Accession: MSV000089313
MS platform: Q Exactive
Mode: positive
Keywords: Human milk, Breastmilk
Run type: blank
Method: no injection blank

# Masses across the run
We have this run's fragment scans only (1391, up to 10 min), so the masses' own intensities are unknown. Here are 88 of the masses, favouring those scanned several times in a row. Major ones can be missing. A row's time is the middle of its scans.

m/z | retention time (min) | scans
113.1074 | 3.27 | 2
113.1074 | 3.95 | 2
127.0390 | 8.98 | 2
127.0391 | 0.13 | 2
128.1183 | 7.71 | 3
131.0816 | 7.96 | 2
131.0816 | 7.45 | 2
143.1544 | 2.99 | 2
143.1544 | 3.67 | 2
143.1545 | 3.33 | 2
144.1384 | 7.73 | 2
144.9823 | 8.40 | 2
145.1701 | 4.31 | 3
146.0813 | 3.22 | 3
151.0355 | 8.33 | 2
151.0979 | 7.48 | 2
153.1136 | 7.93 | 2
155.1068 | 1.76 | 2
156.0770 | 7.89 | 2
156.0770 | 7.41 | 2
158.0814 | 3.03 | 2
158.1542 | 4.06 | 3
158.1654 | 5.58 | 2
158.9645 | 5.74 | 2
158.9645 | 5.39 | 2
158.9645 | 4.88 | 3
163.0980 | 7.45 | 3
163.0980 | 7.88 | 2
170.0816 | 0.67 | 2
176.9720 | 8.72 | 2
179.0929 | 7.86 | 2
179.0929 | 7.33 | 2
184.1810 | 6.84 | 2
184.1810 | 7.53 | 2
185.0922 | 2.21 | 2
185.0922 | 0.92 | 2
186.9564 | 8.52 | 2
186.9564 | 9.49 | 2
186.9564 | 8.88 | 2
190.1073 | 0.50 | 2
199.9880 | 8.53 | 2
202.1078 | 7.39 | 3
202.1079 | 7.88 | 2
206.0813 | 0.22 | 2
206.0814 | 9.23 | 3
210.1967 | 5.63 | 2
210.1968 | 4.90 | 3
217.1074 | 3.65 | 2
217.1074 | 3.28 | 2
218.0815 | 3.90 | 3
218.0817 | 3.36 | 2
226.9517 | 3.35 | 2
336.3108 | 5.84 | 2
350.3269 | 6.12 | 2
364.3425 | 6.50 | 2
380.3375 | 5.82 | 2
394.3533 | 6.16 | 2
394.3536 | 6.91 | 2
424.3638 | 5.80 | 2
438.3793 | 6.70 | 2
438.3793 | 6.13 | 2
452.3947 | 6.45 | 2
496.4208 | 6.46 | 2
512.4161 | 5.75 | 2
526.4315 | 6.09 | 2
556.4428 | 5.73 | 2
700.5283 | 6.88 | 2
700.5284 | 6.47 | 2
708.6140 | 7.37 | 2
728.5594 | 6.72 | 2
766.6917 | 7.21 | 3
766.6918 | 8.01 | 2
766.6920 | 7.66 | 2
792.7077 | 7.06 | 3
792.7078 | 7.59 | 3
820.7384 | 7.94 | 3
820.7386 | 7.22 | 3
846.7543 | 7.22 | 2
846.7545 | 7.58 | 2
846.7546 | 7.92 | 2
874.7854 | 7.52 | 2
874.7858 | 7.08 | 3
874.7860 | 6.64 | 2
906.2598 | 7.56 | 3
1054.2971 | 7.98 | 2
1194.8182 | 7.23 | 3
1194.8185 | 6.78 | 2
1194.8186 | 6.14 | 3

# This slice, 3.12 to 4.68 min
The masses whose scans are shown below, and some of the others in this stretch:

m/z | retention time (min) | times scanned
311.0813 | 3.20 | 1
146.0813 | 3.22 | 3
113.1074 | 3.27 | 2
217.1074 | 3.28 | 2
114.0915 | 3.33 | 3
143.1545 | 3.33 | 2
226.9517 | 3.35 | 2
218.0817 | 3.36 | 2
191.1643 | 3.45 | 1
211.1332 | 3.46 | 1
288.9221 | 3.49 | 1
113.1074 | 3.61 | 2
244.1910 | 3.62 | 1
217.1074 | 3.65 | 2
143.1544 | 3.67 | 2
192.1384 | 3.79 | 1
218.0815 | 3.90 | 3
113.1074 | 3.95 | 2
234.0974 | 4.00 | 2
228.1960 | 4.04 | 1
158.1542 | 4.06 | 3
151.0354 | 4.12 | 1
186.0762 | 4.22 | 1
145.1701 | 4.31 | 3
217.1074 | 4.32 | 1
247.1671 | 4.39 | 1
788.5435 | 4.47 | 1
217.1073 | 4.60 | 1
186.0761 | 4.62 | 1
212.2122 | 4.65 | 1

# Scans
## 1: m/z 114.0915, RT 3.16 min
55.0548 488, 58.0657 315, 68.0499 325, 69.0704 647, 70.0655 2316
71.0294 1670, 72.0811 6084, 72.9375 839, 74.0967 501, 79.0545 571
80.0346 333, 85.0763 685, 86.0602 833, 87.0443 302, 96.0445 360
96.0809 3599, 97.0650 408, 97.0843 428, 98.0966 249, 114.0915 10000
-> Composition C6H12NO+; not identified further. Estimated probability 1.00.
Assigned peaks: 114.0915: precursor; 97.0650: C6H9O+; 96.0809: C6H10N+; 86.0602: C4H8NO+; 79.0545: C6H7+; 72.0811: C4H10N+; 70.0655: C4H8N+; 69.0704: C5H9+; 68.0499: C4H6N+; 58.0657: C3H8N+; 55.0548: C4H7+

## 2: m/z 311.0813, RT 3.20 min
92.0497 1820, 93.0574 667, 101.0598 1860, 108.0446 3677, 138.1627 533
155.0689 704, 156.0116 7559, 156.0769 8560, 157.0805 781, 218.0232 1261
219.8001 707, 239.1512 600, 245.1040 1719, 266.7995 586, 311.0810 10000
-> C12H14N4O4S, seen as [M+H]+. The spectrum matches Sulfadimethoxine, COc1cc(NS(=O)(=O)c2ccc(N)cc2)nc(OC)n1 (MSI level 2). Ambiguous: Sulfadoxine (COc1ncnc(NS(=O)(=O)c2ccc(N)cc2)c1OC) fits too. Compound class: Benzenoids / Benzene and substituted derivatives.
Assigned peaks: 311.0810: precursor; 245.1040: C12H13N4O2+; 218.0232: C6H8N3O4S+; 156.0769: C6H10N3O2+; 156.0116: C6H6NO2S+; 108.0446: C6H6NO+; 92.0497: C6H6N+

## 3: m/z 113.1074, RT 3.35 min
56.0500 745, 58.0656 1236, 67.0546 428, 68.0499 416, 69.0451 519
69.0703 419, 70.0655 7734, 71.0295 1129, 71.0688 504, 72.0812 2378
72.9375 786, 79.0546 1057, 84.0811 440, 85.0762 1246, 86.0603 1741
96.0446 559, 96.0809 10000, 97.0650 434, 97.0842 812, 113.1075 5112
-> Composition C6H13N2+; not identified further. Estimated probability 1.00.
Assigned peaks: 113.1075: precursor; 96.0809: C6H10N+; 85.0762: C4H9N2+; 84.0811: C5H10N+; 72.0812: C4H10N+; 70.0655: C4H8N+; 69.0703: C5H9+; 69.0451: C3H5N2+; 68.0499: C4H6N+; 67.0546: C5H7+; 58.0656: C3H8N+; 56.0500: C3H6N+

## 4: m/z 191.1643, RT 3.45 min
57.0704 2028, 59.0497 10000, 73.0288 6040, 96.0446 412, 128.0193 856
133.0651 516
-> Likely formula C10H22O3 ([M+H]+, ion C10H23O3+). Estimated probability 0.96. Likely class: Organooxygen compounds.
Chance of each structure for C10H22O3 [M+H]+: 1-(1-butoxypropan-2-yloxy)propan-2-ol, CCCCOCC(C)OCC(C)O: 0.22; 2-(2-butoxypropoxy)propan-1-ol, CCCCOC(C)COC(C)CO: 0.06; 3-(3-butoxypropoxy)propan-1-ol, CCCCOCCCOCCCO (in silico): 0.04; none of these: 0.68
Assigned peaks: 73.0288: C3H5O2+; 59.0497: C3H7O+; 57.0704: C4H9+

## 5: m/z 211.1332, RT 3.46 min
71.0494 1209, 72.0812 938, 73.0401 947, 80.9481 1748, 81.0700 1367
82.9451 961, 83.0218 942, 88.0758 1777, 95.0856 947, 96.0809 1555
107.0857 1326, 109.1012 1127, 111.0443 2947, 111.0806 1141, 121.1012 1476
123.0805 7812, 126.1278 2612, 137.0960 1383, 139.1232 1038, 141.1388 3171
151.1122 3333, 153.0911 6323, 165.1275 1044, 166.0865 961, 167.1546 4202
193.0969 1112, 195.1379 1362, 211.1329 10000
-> Composition C12H19O3+; not identified further. Estimated probability 0.99.
Assigned peaks: 211.1329: precursor; 165.1275: C11H17O+; 153.0911: C9H13O2+; 151.1122: C10H15O+; 137.0960: C9H13O+; 123.0805: C8H11O+; 121.1012: C9H13+; 111.0806: C7H11O+; 111.0443: C6H7O2+; 109.1012: C8H13+; 107.0857: C8H11+; 95.0856: C7H11+; 81.0700: C6H9+; 71.0494: C4H7O+

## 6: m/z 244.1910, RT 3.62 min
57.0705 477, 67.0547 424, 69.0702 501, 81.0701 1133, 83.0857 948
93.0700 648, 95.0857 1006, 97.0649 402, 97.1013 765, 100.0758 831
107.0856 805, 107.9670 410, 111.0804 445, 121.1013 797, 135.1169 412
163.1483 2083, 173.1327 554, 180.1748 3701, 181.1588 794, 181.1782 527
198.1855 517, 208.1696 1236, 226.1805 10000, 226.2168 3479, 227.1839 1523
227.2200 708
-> Likely formula C13H25NO3 ([M+H]+, ion C13H26NO3+). Estimated probability 0.95. Likely class: Fatty Acyls.
Chance of each structure for C13H25NO3 [M+H]+: 13-amino-13-oxotridecanoic acid, NC(=O)CCCCCCCCCCCC(=O)O (in silico): 0.21; none of these: 0.79
Assigned peaks: 226.1805: C13H24NO2+; 208.1696: C13H22NO+; 198.1855: C12H24NO+; 181.1588: C12H21O+; 180.1748: C12H22N+; 173.1327: C13H17+; 163.1483: C12H19+; 135.1169: C10H15+; 121.1013: C9H13+; 111.0804: C7H11O+; 107.0856: C8H11+; 100.0758: C5H10NO+; 97.1013: C7H13+; 97.0649: C6H9O+; 95.0857: C7H11+; 93.0700: C7H9+; 83.0857: C6H11+; 81.0701: C6H9+; 69.0702: C5H9+; 67.0547: C5H7+; 57.0705: C4H9+

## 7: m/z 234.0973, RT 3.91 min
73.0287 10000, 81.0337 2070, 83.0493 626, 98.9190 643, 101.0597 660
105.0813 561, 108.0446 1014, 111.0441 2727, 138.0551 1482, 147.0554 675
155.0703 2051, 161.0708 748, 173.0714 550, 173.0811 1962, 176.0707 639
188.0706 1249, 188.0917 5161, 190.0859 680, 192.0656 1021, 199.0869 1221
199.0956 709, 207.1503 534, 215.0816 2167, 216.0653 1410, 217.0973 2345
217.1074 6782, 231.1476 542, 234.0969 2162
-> Composition C9H16NO6+; not identified further. Estimated probability 0.97.
Chance of each structure for C9H15NO6 [M+H]+: 2-[bis(2-formyloxyethyl)amino]ethyl formate, O=COCCN(CCOC=O)CCOC=O: 0.16; 2-[(1-carboxy-2-methylpropyl)amino]butanedioic acid, CC(C)C(NC(CC(=O)O)C(=O)O)C(=O)O: 0.04; 2-[[(1S)-1-carboxyethyl]amino]hexanedioic acid, CC(NC(CCCC(=O)O)C(=O)O)C(=O)O: 0.03; none of these: 0.77
Assigned peaks: 234.0969: precursor; 188.0917: C8H14NO4+; 173.0811: C8H13O4+; 155.0703: C8H11O3+; 138.0551: C7H8NO2+; 111.0441: C6H7O2+; 108.0446: C6H6NO+; 101.0597: C5H9O2+; 83.0493: C5H7O+; 81.0337: C5H5O+; 73.0287: C3H5O2+

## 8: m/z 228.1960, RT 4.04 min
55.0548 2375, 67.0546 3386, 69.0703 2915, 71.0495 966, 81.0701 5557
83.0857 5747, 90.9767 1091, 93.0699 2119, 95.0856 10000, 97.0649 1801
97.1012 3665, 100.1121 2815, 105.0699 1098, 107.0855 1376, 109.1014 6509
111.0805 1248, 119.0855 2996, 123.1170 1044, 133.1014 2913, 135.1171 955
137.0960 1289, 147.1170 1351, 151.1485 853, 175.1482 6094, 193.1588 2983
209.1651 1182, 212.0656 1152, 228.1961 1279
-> Composition C13H26NO2+; not identified further. Estimated probability 1.00. Likely class: Fatty Acyls.
Assigned peaks: 228.1961: precursor; 193.1588: C13H21O+; 175.1482: C13H19+; 151.1485: C11H19+; 147.1170: C11H15+; 135.1171: C10H15+; 133.1014: C10H13+; 123.1170: C9H15+; 119.0855: C9H11+; 111.0805: C7H11O+; 109.1014: C8H13+; 107.0855: C8H11+; 105.0699: C8H9+; 100.1121: C6H14N+; 97.1012: C7H13+; 97.0649: C6H9O+; 95.0856: C7H11+; 93.0699: C7H9+; 83.0857: C6H11+; 81.0701: C6H9+; 71.0495: C4H7O+; 69.0703: C5H9+; 67.0546: C5H7+; 55.0548: C4H7+

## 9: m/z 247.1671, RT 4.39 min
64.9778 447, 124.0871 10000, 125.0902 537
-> Composition C12H19N6+; not identified further. Estimated probability 0.92.
Assigned peaks: 124.0871: C6H10N3+

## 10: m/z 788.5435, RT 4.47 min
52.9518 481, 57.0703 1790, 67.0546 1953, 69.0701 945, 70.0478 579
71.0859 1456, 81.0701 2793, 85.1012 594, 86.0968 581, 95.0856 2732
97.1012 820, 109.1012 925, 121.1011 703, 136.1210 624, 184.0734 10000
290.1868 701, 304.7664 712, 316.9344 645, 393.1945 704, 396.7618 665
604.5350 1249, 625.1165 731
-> Likely formula C42H78NO10P ([M+H]+, ion C42H79NO10P+). Estimated probability 0.94. Likely class: Glycerophospholipids.
Assigned peaks: 184.0734: C5H15NO4P+; 121.1011: C9H13+; 109.1012: C8H13+; 97.1012: C7H13+; 95.0856: C7H11+; 86.0968: C5H12N+; 85.1012: C6H13+; 81.0701: C6H9+; 71.0859: C5H11+; 69.0701: C5H9+; 67.0546: C5H7+; 57.0703: C4H9+

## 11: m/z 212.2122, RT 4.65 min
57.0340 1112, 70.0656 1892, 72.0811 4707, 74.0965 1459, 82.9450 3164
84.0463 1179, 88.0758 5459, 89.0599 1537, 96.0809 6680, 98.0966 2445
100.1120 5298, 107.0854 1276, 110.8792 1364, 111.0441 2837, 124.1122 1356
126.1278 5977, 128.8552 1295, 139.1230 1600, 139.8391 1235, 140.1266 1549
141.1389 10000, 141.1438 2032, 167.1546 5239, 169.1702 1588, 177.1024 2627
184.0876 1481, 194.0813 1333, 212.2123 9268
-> Composition C12H26N3+; not identified further. This ion alone may not settle the call. Estimated probability 0.98.
Assigned peaks: 212.2123: precursor; 169.1702: C10H21N2+; 167.1546: C10H19N2+; 141.1389: C8H17N2+; 139.1230: C8H15N2+; 126.1278: C8H16N+; 124.1122: C8H14N+; 107.0854: C8H11+; 100.1120: C6H14N+; 98.0966: C6H12N+; 96.0809: C6H10N+; 74.0965: C4H12N+; 72.0811: C4H10N+; 70.0656: C4H8N+

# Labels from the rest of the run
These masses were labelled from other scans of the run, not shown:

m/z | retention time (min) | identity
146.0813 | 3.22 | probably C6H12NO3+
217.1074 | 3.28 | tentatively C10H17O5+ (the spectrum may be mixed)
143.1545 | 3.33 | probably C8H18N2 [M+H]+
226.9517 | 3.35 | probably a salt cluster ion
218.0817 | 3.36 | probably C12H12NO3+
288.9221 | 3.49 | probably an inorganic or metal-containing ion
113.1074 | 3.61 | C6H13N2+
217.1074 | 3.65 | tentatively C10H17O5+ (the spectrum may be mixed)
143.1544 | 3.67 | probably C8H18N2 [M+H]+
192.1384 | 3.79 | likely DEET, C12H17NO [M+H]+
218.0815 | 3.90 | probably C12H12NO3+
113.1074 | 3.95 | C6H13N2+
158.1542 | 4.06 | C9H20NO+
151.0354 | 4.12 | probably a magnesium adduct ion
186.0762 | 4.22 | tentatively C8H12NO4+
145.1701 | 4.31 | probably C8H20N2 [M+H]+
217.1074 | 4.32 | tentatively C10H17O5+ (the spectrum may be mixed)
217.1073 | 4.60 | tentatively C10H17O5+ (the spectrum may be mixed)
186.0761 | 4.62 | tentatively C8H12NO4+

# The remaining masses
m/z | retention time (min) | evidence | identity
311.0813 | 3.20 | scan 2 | putatively Sulfadimethoxine or an isomer, C12H14N4O4S [M+H]+, often an added standard
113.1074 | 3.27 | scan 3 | C6H13N2+
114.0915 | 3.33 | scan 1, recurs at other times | C6H12NO+ (perhaps background, or a peak's tail)
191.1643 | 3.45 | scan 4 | probably C10H22O3 [M+H]+
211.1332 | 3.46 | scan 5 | C12H19O3+
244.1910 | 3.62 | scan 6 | probably C13H25NO3 [M+H]+
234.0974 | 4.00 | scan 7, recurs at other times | C9H16NO6+ (perhaps background, or a peak's tail)
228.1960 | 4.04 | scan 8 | C13H26NO2+
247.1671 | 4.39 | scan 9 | C12H19N6+
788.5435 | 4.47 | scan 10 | probably C42H78NO10P [M+H]+
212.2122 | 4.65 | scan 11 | probably C12H26N3+